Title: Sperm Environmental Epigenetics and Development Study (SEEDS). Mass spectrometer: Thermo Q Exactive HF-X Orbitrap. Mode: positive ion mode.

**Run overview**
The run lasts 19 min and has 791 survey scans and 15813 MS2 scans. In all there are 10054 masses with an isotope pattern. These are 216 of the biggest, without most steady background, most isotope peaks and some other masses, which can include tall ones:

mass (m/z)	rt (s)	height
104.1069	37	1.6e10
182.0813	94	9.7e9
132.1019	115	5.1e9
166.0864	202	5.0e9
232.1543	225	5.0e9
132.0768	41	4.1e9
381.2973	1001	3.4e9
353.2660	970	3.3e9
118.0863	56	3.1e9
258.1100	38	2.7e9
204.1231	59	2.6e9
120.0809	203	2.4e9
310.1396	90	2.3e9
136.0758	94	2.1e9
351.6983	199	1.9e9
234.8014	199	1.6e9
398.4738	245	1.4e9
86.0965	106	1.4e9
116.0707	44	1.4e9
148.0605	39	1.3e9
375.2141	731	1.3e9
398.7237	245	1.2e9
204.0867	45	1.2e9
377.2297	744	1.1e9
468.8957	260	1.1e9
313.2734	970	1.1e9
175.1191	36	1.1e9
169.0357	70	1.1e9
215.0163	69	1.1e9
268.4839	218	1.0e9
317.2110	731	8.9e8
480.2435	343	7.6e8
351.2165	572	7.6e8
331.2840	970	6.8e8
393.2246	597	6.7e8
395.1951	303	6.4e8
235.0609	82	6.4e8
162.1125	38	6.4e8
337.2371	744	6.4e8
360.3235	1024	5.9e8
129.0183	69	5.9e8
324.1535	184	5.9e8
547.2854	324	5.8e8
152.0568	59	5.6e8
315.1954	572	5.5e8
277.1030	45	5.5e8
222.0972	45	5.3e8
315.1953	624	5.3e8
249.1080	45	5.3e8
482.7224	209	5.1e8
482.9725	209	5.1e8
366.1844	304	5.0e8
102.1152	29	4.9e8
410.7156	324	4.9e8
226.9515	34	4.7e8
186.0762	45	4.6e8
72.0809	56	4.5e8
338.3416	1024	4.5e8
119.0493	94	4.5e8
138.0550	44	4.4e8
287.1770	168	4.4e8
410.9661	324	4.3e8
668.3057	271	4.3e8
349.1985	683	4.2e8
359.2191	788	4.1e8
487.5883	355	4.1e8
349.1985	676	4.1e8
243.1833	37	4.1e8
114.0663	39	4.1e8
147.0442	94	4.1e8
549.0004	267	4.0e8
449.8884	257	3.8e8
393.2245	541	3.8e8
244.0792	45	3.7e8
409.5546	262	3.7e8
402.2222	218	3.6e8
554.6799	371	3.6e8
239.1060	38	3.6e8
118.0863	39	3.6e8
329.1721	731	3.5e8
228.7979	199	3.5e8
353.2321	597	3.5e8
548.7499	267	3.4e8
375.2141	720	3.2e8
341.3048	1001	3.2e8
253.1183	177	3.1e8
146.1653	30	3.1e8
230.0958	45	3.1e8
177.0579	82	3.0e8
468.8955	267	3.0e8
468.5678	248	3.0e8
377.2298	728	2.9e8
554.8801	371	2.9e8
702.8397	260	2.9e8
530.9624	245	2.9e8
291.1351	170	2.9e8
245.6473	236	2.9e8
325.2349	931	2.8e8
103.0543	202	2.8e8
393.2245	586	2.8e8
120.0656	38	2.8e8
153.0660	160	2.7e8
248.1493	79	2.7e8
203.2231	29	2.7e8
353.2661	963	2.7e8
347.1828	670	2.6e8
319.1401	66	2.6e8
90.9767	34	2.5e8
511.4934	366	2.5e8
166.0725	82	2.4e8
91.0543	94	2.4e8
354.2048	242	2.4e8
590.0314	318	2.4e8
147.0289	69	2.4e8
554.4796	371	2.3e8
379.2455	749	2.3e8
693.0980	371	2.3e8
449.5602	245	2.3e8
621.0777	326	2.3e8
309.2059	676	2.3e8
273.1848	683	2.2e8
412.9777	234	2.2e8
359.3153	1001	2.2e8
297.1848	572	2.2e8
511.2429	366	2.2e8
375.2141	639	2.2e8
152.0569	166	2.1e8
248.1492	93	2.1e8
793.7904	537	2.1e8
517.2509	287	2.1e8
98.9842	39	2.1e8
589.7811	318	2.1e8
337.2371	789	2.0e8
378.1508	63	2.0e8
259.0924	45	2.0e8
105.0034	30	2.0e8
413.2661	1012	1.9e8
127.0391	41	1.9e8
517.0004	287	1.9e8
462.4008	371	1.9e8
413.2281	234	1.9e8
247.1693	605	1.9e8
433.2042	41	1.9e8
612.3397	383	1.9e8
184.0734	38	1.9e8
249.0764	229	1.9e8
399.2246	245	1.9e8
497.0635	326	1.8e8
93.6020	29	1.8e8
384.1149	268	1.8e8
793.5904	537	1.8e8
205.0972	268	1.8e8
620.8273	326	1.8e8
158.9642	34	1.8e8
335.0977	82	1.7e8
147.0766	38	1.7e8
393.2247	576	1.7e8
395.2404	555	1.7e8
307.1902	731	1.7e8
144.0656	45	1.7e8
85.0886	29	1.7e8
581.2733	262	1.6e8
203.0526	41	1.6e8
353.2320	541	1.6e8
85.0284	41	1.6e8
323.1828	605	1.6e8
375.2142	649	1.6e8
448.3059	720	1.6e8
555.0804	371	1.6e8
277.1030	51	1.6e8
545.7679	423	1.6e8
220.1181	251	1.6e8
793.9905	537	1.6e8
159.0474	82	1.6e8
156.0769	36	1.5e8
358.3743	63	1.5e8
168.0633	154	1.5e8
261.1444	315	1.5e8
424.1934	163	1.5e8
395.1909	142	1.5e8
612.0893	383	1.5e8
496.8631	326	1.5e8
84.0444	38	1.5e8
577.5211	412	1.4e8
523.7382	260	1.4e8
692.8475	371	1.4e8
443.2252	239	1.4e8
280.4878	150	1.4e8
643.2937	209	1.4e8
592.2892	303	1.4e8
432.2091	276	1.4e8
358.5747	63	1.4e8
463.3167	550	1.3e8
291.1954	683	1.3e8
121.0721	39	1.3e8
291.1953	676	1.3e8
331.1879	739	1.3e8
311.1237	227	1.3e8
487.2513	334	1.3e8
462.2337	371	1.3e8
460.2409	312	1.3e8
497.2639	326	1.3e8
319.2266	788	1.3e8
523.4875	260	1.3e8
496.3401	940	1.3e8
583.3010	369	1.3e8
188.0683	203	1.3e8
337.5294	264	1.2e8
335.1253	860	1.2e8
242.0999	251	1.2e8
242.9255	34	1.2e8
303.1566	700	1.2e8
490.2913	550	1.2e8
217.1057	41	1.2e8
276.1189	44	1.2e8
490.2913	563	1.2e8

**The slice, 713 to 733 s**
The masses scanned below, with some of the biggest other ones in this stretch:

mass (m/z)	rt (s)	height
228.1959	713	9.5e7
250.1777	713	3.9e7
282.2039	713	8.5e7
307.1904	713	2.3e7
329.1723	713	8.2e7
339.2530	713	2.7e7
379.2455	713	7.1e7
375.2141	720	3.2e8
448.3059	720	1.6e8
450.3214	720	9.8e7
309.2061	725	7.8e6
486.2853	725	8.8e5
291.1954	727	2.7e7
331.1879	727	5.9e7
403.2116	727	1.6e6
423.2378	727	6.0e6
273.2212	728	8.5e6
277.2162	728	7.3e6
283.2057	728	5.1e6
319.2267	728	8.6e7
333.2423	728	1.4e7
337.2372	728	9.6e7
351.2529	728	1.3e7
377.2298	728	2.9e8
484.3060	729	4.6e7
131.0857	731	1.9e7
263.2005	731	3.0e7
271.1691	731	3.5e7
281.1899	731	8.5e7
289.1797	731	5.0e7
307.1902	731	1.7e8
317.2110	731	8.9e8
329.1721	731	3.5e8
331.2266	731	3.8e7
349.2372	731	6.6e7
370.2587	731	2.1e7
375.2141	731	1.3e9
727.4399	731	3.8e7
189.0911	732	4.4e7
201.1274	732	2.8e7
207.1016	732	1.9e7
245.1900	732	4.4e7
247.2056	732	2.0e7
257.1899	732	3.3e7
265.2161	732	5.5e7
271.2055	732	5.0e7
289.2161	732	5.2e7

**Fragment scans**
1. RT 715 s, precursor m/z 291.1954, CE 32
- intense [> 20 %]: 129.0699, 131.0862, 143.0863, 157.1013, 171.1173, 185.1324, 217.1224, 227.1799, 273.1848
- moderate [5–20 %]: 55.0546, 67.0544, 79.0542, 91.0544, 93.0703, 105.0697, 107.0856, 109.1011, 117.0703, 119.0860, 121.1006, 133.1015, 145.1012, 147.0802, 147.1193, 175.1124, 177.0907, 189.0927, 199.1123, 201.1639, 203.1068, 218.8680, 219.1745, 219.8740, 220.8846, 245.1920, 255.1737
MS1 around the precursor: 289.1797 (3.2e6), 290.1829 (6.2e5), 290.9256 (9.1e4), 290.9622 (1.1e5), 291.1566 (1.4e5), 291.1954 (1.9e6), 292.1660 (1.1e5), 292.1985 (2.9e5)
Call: Level 3: related to the [M+H-H2O]+ ion of 12,15-dihydroxy-7-methyl-8-oxabicyclo[11.3.0]hexadeca-2,10-dien-9-one, CC1CCCC=CC2CC(O)CC2C(O)C=CC(=O)O1, with +C2H4 (+28.0313 Da). That gives C18H27O3+. Treat the relationship as a lead only.
Peak formulas, by exact mass: 67.0544 C5H7+; 79.0542 C6H7+; 91.0544 C7H7+; 93.0703 C7H9+; 105.0697 C8H9+; 107.0856 C8H11+; 109.1011 C8H13+; 117.0703 C9H9+; 119.0860 C9H11+; 121.1006 C9H13+; 129.0699 C10H9+; 131.0862 C10H11+; 133.1015 C10H13+; 143.0863 C11H11+; 145.1012 C11H13+; 147.0802 C10H11O+; 157.1013 C12H13+; 171.1173 C13H15+; 175.1124 C12H15O+; 177.0907 C11H13O2+; 185.1324 C14H17+; 201.1639 C15H21+ loss of C3H6O3; 203.1068 C13H15O2+ loss of C5H12O; 217.1224 C14H17O2+ loss of C4H10O; 227.1799 C17H23+ loss of CH2O2 + H2O; 255.1737 C18H23O+ loss of 2 H2O; 273.1848 C18H25O2+ loss of H2O

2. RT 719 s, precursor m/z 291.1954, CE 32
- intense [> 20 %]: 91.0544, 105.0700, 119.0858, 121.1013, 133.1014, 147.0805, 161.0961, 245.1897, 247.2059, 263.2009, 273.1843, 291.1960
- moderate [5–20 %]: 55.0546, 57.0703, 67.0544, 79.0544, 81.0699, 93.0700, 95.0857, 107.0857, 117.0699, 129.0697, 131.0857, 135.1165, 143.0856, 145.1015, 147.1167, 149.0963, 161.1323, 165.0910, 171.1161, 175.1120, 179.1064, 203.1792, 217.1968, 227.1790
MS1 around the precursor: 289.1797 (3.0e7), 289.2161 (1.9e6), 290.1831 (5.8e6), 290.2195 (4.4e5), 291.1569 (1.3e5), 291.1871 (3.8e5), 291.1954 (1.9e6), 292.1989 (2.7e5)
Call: Ion formula C18H27O3+; adduct and structure open.
Peak formulas, by exact mass: 55.0546 C4H7+; 57.0703 C4H9+; 67.0544 C5H7+; 79.0544 C6H7+; 81.0699 C6H9+; 91.0544 C7H7+; 93.0700 C7H9+; 95.0857 C7H11+; 105.0700 C8H9+; 107.0857 C8H11+; 117.0699 C9H9+; 119.0858 C9H11+; 121.1013 C9H13+; 129.0697 C10H9+; 131.0857 C10H11+; 133.1014 C10H13+; 135.1165 C10H15+; 143.0856 C11H11+; 145.1015 C11H13+; 147.0805 C10H11O+; 147.1167 C11H15+; 149.0963 C10H13O+; 161.0961 C11H13O+; 161.1323 C12H17+; 165.0910 C10H13O2+; 171.1161 C13H15+; 175.1120 C12H15O+; 179.1064 C11H15O2+; 203.1792 C15H23+ loss of C3H4O3; 227.1790 C17H23+ loss of CH2O2 + H2O; 245.1897 C17H25O+ loss of CH2O2; 247.2059 C17H27O+ loss of CO2; 263.2009 C17H27O2+ loss of CO; 273.1843 C18H25O2+ loss of H2O; 291.1960 precursor

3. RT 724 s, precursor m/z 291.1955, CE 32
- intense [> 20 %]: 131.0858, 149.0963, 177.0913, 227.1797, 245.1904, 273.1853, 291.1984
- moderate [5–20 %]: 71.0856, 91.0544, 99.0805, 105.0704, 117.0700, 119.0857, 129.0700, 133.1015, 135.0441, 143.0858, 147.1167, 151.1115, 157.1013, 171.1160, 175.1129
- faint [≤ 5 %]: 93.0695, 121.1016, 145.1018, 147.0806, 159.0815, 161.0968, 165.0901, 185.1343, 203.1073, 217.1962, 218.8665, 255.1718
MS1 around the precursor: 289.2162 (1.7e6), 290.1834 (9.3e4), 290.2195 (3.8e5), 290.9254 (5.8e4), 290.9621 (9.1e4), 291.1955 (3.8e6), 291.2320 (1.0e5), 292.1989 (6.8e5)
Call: Ion formula C18H27O3+; adduct and structure open.
Peak formulas, by exact mass: 71.0856 C5H11+; 91.0544 C7H7+; 99.0805 C6H11O+; 105.0704 C8H9+; 117.0700 C9H9+; 119.0857 C9H11+; 129.0700 C10H9+; 131.0858 C10H11+; 133.1015 C10H13+; 135.0441 C8H7O2+; 143.0858 C11H11+; 145.1018 C11H13+; 147.0806 C10H11O+; 147.1167 C11H15+; 149.0963 C10H13O+; 151.1115 C10H15O+; 157.1013 C12H13+; 161.0968 C11H13O+; 175.1129 C12H15O+; 177.0913 C11H13O2+; 217.1962 C16H25+ loss of C2H2O3; 227.1797 C17H23+ loss of CH2O2 + H2O; 245.1904 C17H25O+ loss of CH2O2; 273.1853 C18H25O2+ loss of H2O; 291.1984 precursor

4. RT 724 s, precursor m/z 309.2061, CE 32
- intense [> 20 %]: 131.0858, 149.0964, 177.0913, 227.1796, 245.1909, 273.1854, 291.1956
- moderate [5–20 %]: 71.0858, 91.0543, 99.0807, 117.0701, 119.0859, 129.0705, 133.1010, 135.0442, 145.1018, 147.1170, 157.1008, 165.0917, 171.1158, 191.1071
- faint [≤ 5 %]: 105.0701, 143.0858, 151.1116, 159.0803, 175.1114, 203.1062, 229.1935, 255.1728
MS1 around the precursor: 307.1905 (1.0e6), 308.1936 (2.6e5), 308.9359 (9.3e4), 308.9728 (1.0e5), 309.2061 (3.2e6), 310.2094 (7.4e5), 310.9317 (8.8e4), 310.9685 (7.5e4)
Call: Ion formula C18H29O4+; adduct and structure open.
Peak formulas, by exact mass: 71.0858 C5H11+; 91.0543 C7H7+; 99.0807 C6H11O+; 117.0701 C9H9+; 119.0859 C9H11+; 129.0705 C10H9+; 131.0858 C10H11+; 133.1010 C10H13+; 135.0442 C8H7O2+; 143.0858 C11H11+; 145.1018 C11H13+; 147.1170 C11H15+; 149.0964 C10H13O+; 157.1008 C12H13+; 165.0917 C10H13O2+; 175.1114 C12H15O+; 177.0913 C11H13O2+; 191.1071 C12H15O2+; 227.1796 C17H23+; 245.1909 C17H25O+ loss of CH2O2 + H2O; 273.1854 C18H25O2+ loss of 2 H2O; 291.1956 C18H27O3+ loss of H2O

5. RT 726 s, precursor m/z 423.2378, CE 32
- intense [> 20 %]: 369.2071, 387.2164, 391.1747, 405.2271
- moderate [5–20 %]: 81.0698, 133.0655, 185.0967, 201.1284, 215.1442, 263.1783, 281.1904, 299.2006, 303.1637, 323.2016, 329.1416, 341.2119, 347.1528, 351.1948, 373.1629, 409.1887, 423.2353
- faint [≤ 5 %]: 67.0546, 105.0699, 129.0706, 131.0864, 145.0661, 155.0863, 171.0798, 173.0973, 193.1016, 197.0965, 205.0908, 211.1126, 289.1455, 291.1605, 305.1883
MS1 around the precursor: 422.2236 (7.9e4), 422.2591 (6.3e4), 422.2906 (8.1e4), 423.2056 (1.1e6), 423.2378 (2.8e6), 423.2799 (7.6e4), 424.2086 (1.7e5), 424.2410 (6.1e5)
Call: Ion formula C23H35O7+; adduct and structure open.
Peak formulas, by exact mass: 67.0546 C5H7+; 81.0698 C6H9+; 105.0699 C8H9+; 129.0706 C10H9+; 131.0864 C10H11+; 133.0655 C9H9O+; 155.0863 C12H11+; 171.0798 C12H11O+; 173.0973 C12H13O+; 185.0967 C13H13O+; 193.1016 C15H13+; 197.0965 C14H13O+; 201.1284 C14H17O+; 211.1126 C15H15O+; 215.1442 C15H19O+; 281.1904 C20H25O+; 291.1605 C17H23O4+; 299.2006 C20H27O2+; 323.2016 C22H27O2+; 341.2119 C22H29O3+; 351.1948 C23H27O3+; 369.2071 C23H29O4+ loss of 3 H2O; 387.2164 C23H31O5+ loss of 2 H2O; 405.2271 C23H33O6+ loss of H2O; 423.2353 precursor

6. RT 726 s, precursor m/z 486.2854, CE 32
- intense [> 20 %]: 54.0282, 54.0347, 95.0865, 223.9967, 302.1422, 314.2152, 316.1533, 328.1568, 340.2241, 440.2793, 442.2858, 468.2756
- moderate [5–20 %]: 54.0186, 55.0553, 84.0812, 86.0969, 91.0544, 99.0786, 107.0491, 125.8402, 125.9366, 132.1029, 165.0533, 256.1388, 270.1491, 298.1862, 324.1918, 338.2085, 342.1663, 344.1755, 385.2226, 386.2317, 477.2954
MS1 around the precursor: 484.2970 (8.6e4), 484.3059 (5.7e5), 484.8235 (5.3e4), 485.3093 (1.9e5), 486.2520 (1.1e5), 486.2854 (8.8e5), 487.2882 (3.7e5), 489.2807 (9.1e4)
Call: Ion formula probably C28H40NO6+.

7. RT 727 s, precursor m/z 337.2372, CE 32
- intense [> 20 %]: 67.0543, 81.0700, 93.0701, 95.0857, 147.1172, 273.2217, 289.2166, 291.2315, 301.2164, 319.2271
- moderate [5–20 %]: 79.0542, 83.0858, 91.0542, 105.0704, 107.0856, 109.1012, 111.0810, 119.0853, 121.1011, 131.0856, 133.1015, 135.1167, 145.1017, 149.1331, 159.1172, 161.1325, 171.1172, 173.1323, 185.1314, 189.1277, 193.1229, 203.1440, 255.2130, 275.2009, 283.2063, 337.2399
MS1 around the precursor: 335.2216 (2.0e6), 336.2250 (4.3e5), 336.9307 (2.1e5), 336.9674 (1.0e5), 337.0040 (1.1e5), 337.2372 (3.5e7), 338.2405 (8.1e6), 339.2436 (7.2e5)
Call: Ion formula C20H33O4+; adduct and structure open.
Peak formulas, by exact mass: 67.0543 C5H7+; 79.0542 C6H7+; 81.0700 C6H9+; 83.0858 C6H11+; 91.0542 C7H7+; 93.0701 C7H9+; 95.0857 C7H11+; 105.0704 C8H9+; 107.0856 C8H11+; 109.1012 C8H13+; 111.0810 C7H11O+; 119.0853 C9H11+; 121.1011 C9H13+; 131.0856 C10H11+; 133.1015 C10H13+; 135.1167 C10H15+; 145.1017 C11H13+; 147.1172 C11H15+; 149.1331 C11H17+; 159.1172 C12H15+; 161.1325 C12H17+; 171.1172 C13H15+; 173.1323 C13H17+; 189.1277 C13H17O+; 193.1229 C12H17O2+; 203.1440 C14H19O+; 273.2217 C19H29O+ loss of CH2O2 + H2O; 275.2009 C18H27O2+ loss of C2H6O2; 283.2063 C20H27O+ loss of 3 H2O; 289.2166 C19H29O2+ loss of CH4O2; 291.2315 C19H31O2+ loss of CH2O2; 301.2164 C20H29O2+ loss of 2 H2O; 319.2271 C20H31O3+ loss of H2O; 337.2399 precursor

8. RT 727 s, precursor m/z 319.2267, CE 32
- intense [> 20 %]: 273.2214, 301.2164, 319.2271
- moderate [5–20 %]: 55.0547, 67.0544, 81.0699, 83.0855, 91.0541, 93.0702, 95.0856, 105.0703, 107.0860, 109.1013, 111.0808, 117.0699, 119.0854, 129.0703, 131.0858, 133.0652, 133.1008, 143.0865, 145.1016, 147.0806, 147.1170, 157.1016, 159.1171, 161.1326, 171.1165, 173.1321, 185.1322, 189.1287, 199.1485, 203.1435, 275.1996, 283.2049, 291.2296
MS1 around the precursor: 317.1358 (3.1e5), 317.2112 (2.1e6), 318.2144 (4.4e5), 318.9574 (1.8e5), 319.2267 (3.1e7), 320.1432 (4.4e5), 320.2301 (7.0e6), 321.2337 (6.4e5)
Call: Elutes with scan 7, whose fragments include this mass, so it may be a piece broken off in the ion source. Going by this scan only: Ion formula C20H31O3+; adduct and structure open.
Peak formulas, by exact mass: 55.0547 C4H7+; 67.0544 C5H7+; 81.0699 C6H9+; 83.0855 C6H11+; 91.0541 C7H7+; 93.0702 C7H9+; 95.0856 C7H11+; 105.0703 C8H9+; 107.0860 C8H11+; 109.1013 C8H13+; 111.0808 C7H11O+; 117.0699 C9H9+; 119.0854 C9H11+; 129.0703 C10H9+; 131.0858 C10H11+; 133.0652 C9H9O+; 133.1008 C10H13+; 143.0865 C11H11+; 145.1016 C11H13+; 147.0806 C10H11O+; 147.1170 C11H15+; 157.1016 C12H13+; 159.1171 C12H15+; 161.1326 C12H17+; 171.1165 C13H15+; 173.1321 C13H17+; 185.1322 C14H17+; 199.1485 C15H19+; 203.1435 C14H19O+; 273.2214 C19H29O+ loss of CH2O2; 301.2164 C20H29O2+ loss of H2O; 319.2271 precursor

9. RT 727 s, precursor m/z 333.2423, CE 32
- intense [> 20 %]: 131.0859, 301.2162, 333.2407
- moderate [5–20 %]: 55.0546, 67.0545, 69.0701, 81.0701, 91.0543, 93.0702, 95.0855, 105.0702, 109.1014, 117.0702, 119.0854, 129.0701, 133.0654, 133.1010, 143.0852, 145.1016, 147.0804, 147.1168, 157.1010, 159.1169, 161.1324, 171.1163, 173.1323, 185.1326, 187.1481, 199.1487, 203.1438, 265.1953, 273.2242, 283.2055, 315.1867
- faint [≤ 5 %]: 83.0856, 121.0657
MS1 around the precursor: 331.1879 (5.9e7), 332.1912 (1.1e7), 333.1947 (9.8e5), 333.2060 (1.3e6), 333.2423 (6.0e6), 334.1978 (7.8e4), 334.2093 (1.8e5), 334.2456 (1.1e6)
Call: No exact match. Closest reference: Prostaglandin A1, CCCCCC(O)C=CC1C=CC(=O)C1CCCCCCC(=O)O ([M+H-H2O]+ 319.2268), shifted by +14.0157 (+CH2). That gives C21H33O3+. Probably one more CH2 (methylated form or homolog); the site is not known. The scaffold is a hypothesis.
Peak formulas, by exact mass: 55.0546 C4H7+; 67.0545 C5H7+; 69.0701 C5H9+; 81.0701 C6H9+; 83.0856 C6H11+; 91.0543 C7H7+; 93.0702 C7H9+; 95.0855 C7H11+; 105.0702 C8H9+; 109.1014 C8H13+; 117.0702 C9H9+; 119.0854 C9H11+; 121.0657 C8H9O+; 129.0701 C10H9+; 131.0859 C10H11+; 133.0654 C9H9O+; 133.1010 C10H13+; 143.0852 C11H11+; 145.1016 C11H13+; 147.0804 C10H11O+; 147.1168 C11H15+; 157.1010 C12H13+; 159.1169 C12H15+; 161.1324 C12H17+; 171.1163 C13H15+; 173.1323 C13H17+; 185.1326 C14H17+; 187.1481 C14H19+; 199.1487 C15H19+; 203.1438 C14H19O+; 283.2055 C20H27O+; 301.2162 C20H29O2+ loss of CH4O; 333.2407 precursor

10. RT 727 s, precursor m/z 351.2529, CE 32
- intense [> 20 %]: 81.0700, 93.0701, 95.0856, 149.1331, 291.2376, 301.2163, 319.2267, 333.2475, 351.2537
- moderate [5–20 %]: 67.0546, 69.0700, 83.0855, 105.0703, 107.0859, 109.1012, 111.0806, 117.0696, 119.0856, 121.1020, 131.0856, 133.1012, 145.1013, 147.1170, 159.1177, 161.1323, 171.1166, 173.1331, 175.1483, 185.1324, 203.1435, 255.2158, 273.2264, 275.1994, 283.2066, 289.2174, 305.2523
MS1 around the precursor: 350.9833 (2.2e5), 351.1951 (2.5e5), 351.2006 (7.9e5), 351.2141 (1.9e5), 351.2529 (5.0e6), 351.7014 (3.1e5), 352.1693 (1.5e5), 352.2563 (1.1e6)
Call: Ion formula C21H35O4+; adduct and structure open.
Peak formulas, by exact mass: 67.0546 C5H7+; 69.0700 C5H9+; 81.0700 C6H9+; 83.0855 C6H11+; 93.0701 C7H9+; 95.0856 C7H11+; 105.0703 C8H9+; 107.0859 C8H11+; 109.1012 C8H13+; 111.0806 C7H11O+; 117.0696 C9H9+; 119.0856 C9H11+; 121.1020 C9H13+; 131.0856 C10H11+; 133.1012 C10H13+; 145.1013 C11H13+; 147.1170 C11H15+; 149.1331 C11H17+; 159.1177 C12H15+; 161.1323 C12H17+; 171.1166 C13H15+; 173.1331 C13H17+; 175.1483 C13H19+; 185.1324 C14H17+; 203.1435 C14H19O+; 283.2066 C20H27O+; 289.2174 C19H29O2+ loss of C2H6O2; 301.2163 C20H29O2+; 319.2267 C20H31O3+ loss of CH4O; 351.2537 precursor

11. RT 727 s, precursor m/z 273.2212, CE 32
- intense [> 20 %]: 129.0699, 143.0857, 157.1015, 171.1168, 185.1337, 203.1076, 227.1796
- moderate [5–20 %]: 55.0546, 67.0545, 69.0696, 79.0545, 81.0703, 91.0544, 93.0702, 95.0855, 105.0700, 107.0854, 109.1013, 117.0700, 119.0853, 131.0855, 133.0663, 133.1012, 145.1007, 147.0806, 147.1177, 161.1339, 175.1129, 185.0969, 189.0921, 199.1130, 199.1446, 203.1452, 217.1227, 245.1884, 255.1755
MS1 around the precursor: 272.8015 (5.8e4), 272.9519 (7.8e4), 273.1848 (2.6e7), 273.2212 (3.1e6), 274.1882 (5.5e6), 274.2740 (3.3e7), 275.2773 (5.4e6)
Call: Appears at about the same time as scan 7, which has this ion among its fragments, so it may be a piece broken off in the ion source. Without that clue: Ion formula C19H29O+; adduct and structure open.
Peak formulas, by exact mass: 55.0546 C4H7+; 67.0545 C5H7+; 69.0696 C5H9+; 79.0545 C6H7+; 81.0703 C6H9+; 91.0544 C7H7+; 93.0702 C7H9+; 95.0855 C7H11+; 105.0700 C8H9+; 107.0854 C8H11+; 109.1013 C8H13+; 117.0700 C9H9+; 119.0853 C9H11+; 129.0699 C10H9+; 131.0855 C10H11+; 133.1012 C10H13+; 143.0857 C11H11+; 145.1007 C11H13+; 147.0806 C10H11O+; 147.1177 C11H15+; 157.1015 C12H13+; 171.1168 C13H15+; 175.1129 C12H15O+ loss of C7H14; 227.1796 C17H23+ loss of C2H6O

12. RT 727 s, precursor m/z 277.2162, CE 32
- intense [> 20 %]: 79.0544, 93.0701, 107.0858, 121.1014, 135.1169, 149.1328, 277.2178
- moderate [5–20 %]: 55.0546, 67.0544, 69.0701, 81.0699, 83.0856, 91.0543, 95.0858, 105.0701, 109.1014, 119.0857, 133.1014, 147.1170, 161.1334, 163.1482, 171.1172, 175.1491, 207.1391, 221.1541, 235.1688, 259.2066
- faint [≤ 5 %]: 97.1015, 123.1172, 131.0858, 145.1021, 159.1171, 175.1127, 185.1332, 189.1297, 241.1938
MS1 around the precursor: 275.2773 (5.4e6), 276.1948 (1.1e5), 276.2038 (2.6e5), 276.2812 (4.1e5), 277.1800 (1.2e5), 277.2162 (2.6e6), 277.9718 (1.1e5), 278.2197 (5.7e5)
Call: Ion formula C18H29O2+; adduct and structure open.
Peak formulas, by exact mass: 55.0546 C4H7+; 67.0544 C5H7+; 69.0701 C5H9+; 79.0544 C6H7+; 81.0699 C6H9+; 83.0856 C6H11+; 91.0543 C7H7+; 93.0701 C7H9+; 95.0858 C7H11+; 97.1015 C7H13+; 105.0701 C8H9+; 107.0858 C8H11+; 109.1014 C8H13+; 119.0857 C9H11+; 121.1014 C9H13+; 123.1172 C9H15+; 131.0858 C10H11+; 133.1014 C10H13+; 135.1169 C10H15+; 145.1021 C11H13+; 147.1170 C11H15+; 149.1328 C11H17+; 159.1171 C12H15+; 161.1334 C12H17+; 163.1482 C12H19+; 175.1127 C12H15O+; 175.1491 C13H19+; 207.1391 C13H19O2+ loss of C5H10; 221.1541 C14H21O2+ loss of C4H8; 235.1688 C15H23O2+ loss of C3H6; 259.2066 C18H27O+ loss of H2O; 277.2178 precursor

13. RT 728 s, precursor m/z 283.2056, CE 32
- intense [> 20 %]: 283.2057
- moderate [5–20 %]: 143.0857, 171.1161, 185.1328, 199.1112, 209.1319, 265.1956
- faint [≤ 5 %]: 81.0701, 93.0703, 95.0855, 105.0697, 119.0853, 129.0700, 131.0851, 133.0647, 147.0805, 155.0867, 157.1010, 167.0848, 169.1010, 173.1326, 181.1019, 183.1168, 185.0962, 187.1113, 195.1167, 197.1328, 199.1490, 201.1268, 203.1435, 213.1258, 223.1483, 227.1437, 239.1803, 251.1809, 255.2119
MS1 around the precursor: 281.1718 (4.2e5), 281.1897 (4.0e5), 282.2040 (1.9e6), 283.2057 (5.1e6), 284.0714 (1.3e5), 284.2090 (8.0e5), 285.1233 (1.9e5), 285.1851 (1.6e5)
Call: Ion formula C20H27O+; adduct and structure open.
Peak formulas, by exact mass: 81.0701 C6H9+; 93.0703 C7H9+; 95.0855 C7H11+; 105.0697 C8H9+; 119.0853 C9H11+; 129.0700 C10H9+; 131.0851 C10H11+; 133.0647 C9H9O+; 143.0857 C11H11+; 147.0805 C10H11O+; 157.1010 C12H13+; 167.0848 C13H11+; 169.1010 C13H13+; 171.1161 C13H15+; 173.1326 C13H17+; 181.1019 C14H13+; 183.1168 C14H15+; 185.0962 C13H13O+ loss of C7H14; 185.1328 C14H17+ loss of C6H10O; 187.1113 C13H15O+ loss of C7H12; 195.1167 C15H15+ loss of C5H12O; 197.1328 C15H17+ loss of C5H10O; 199.1112 C14H15O+ loss of C6H12; 199.1490 C15H19+ loss of C5H8O; 201.1268 C14H17O+ loss of C6H10; 203.1435 C14H19O+ loss of C6H8; 209.1319 C16H17+ loss of C4H10O; 223.1483 C17H19+ loss of C3H8O; 227.1437 C16H19O+ loss of C4H8; 239.1803 C18H23+ loss of C2H4O; 255.2119 C19H27+ loss of CO; 265.1956 C20H25+ loss of H2O; 283.2057 precursor

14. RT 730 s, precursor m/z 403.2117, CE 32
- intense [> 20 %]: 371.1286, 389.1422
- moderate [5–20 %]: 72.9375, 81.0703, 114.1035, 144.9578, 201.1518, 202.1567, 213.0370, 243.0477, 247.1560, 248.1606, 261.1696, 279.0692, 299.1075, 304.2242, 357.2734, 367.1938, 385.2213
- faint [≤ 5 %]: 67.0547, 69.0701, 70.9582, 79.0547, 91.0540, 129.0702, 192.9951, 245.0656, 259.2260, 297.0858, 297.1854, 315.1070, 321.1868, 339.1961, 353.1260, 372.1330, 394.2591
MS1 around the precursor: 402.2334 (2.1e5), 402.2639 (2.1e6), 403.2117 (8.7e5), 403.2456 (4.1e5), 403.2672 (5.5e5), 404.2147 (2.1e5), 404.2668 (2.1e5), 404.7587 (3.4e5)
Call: Ion formula probably C23H31O6+. Much of the strong signal is not assigned to this ion. The spectrum may be mixed.

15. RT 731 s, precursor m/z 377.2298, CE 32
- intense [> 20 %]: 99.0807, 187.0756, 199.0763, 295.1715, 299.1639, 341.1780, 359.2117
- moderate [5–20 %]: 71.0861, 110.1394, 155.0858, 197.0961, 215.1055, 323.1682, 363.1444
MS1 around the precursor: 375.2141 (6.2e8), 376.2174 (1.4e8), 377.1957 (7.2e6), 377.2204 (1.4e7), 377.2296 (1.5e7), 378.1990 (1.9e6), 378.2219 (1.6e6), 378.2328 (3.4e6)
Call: By mass alone: 155.0858 C12H11+, 99.0807 C6H11O+, 71.0861 C5H11+. The spectrum may be mixed.

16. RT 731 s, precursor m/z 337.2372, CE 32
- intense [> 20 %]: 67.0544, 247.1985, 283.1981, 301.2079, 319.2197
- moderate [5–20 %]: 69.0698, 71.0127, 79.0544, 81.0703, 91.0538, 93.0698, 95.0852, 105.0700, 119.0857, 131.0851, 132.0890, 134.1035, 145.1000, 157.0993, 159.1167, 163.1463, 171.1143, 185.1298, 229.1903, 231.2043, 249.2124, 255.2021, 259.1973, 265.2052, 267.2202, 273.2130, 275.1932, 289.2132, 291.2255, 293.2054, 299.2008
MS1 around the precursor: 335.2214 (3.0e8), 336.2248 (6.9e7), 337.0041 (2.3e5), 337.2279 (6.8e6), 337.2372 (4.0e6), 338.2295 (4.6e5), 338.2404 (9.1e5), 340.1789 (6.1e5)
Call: Ion C20H33O4+, likely [M+H]+ of C20H32O4; structure open. Much of the strong signal is not assigned to this ion. The spectrum may be mixed.

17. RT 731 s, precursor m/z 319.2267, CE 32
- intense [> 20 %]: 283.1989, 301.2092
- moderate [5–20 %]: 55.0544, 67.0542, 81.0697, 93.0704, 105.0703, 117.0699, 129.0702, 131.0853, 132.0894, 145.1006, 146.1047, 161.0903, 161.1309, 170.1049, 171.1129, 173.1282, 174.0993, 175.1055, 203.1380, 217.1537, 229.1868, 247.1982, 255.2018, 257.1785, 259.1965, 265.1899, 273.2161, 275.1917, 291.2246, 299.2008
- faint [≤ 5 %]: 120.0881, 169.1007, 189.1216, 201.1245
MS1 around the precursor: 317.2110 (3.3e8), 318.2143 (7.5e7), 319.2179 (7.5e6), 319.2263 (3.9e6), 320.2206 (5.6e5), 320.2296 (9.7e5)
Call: Appears at about the same time as scan 16, and the two masses fit one molecule, C20H32O4, as [M+H]+ there and [M+H-H2O]+ here. From this scan alone: By mass alone: 131.0853 C10H11+, 129.0702 C10H9+, 117.0699 C9H9+, 105.0703 C8H9+, 93.0704 C7H9+, 81.0697 C6H9+, 67.0542 C5H7+, 55.0544 C4H7+. The spectrum may be mixed.

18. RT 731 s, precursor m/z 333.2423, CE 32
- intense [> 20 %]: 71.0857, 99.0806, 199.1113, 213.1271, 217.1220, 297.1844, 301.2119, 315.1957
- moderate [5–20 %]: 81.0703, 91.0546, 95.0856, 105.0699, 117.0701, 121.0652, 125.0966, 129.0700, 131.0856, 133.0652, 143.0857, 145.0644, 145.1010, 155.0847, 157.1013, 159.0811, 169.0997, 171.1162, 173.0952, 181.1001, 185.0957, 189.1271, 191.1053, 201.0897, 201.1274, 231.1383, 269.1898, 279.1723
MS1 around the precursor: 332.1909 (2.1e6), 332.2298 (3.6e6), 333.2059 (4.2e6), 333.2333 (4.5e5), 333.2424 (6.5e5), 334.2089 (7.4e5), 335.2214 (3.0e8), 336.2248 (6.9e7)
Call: Ion formula C21H33O3+; adduct and structure open. This scan alone may not settle the call. The spectrum may be mixed.

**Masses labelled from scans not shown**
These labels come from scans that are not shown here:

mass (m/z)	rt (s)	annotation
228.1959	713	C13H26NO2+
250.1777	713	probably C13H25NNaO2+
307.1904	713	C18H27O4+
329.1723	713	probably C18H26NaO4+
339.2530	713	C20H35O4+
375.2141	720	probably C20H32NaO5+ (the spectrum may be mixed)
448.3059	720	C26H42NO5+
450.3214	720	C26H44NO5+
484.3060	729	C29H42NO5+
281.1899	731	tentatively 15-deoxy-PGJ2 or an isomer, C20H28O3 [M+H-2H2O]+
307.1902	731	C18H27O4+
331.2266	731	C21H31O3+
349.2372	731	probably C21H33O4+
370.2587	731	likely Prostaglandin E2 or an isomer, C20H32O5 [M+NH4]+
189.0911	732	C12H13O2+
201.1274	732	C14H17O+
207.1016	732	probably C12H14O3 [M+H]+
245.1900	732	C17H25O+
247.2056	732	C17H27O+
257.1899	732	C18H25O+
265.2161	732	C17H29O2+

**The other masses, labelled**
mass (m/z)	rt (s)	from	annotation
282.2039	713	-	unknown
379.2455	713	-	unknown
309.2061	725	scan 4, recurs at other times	C18H29O4+ (perhaps background, or a peak's tail)
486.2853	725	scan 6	tentatively C28H40NO6+
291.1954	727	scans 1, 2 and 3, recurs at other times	C18H27O3+ (perhaps background, or a peak's tail)
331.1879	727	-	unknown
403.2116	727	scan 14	tentatively C23H31O6+ (the spectrum may be mixed)
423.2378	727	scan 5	C23H35O7+
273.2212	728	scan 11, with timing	C19H29O+, probably an in-source fragment of the molecule that gives 337.2372 (C20H32O4)
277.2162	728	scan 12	C18H29O2+
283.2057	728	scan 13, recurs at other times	C20H27O+ (perhaps background, or a peak's tail)
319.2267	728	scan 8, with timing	probably [M+H-H2O]+ of the molecule that gives 337.2372 (C20H32O4)
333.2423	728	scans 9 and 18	C21H33O3+
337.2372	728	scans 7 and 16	probably C20H32O4 [M+H]+ (the spectrum may be mixed)
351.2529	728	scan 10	C21H35O4+
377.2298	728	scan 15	unknown
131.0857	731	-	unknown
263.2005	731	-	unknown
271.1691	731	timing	probably [M+H-2H2O]+ of the molecule that gives 307.1902 (C18H26O4)
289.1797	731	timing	probably [M+H-H2O]+ of the molecule that gives 307.1902 (C18H26O4)
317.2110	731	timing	probably [M+H-2H2O]+ of the molecule that gives 370.2587 (likely Prostaglandin E2 or an isomer)
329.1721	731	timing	probably [M+Na]+ of the molecule that gives 307.1902 (C18H26O4)
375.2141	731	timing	probably [M+Na]+ of the molecule that gives 370.2587 (likely Prostaglandin E2 or an isomer)
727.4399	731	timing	probably [2M+Na]+ of the molecule that gives 370.2587 (likely Prostaglandin E2 or an isomer)
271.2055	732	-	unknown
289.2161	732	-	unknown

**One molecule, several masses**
- At 728 s, 3 masses probably come from one molecule, C20H32O4: 337.2372 [M+H]+, 319.2267 [M+H-H2O]+ and 273.2212 fragment.
- At 731 s, 4 masses probably come from one molecule, likely Prostaglandin E2 or an isomer (C20H32O5): 370.2587 [M+NH4]+, 375.2141 [M+Na]+, 317.2110 [M+H-2H2O]+ and 727.4399 [2M+Na]+.
- At 731 s, 4 masses probably come from one molecule, C18H26O4: 307.1902 [M+H]+, 329.1721 [M+Na]+, 289.1797 [M+H-H2O]+ and 271.1691 [M+H-2H2O]+.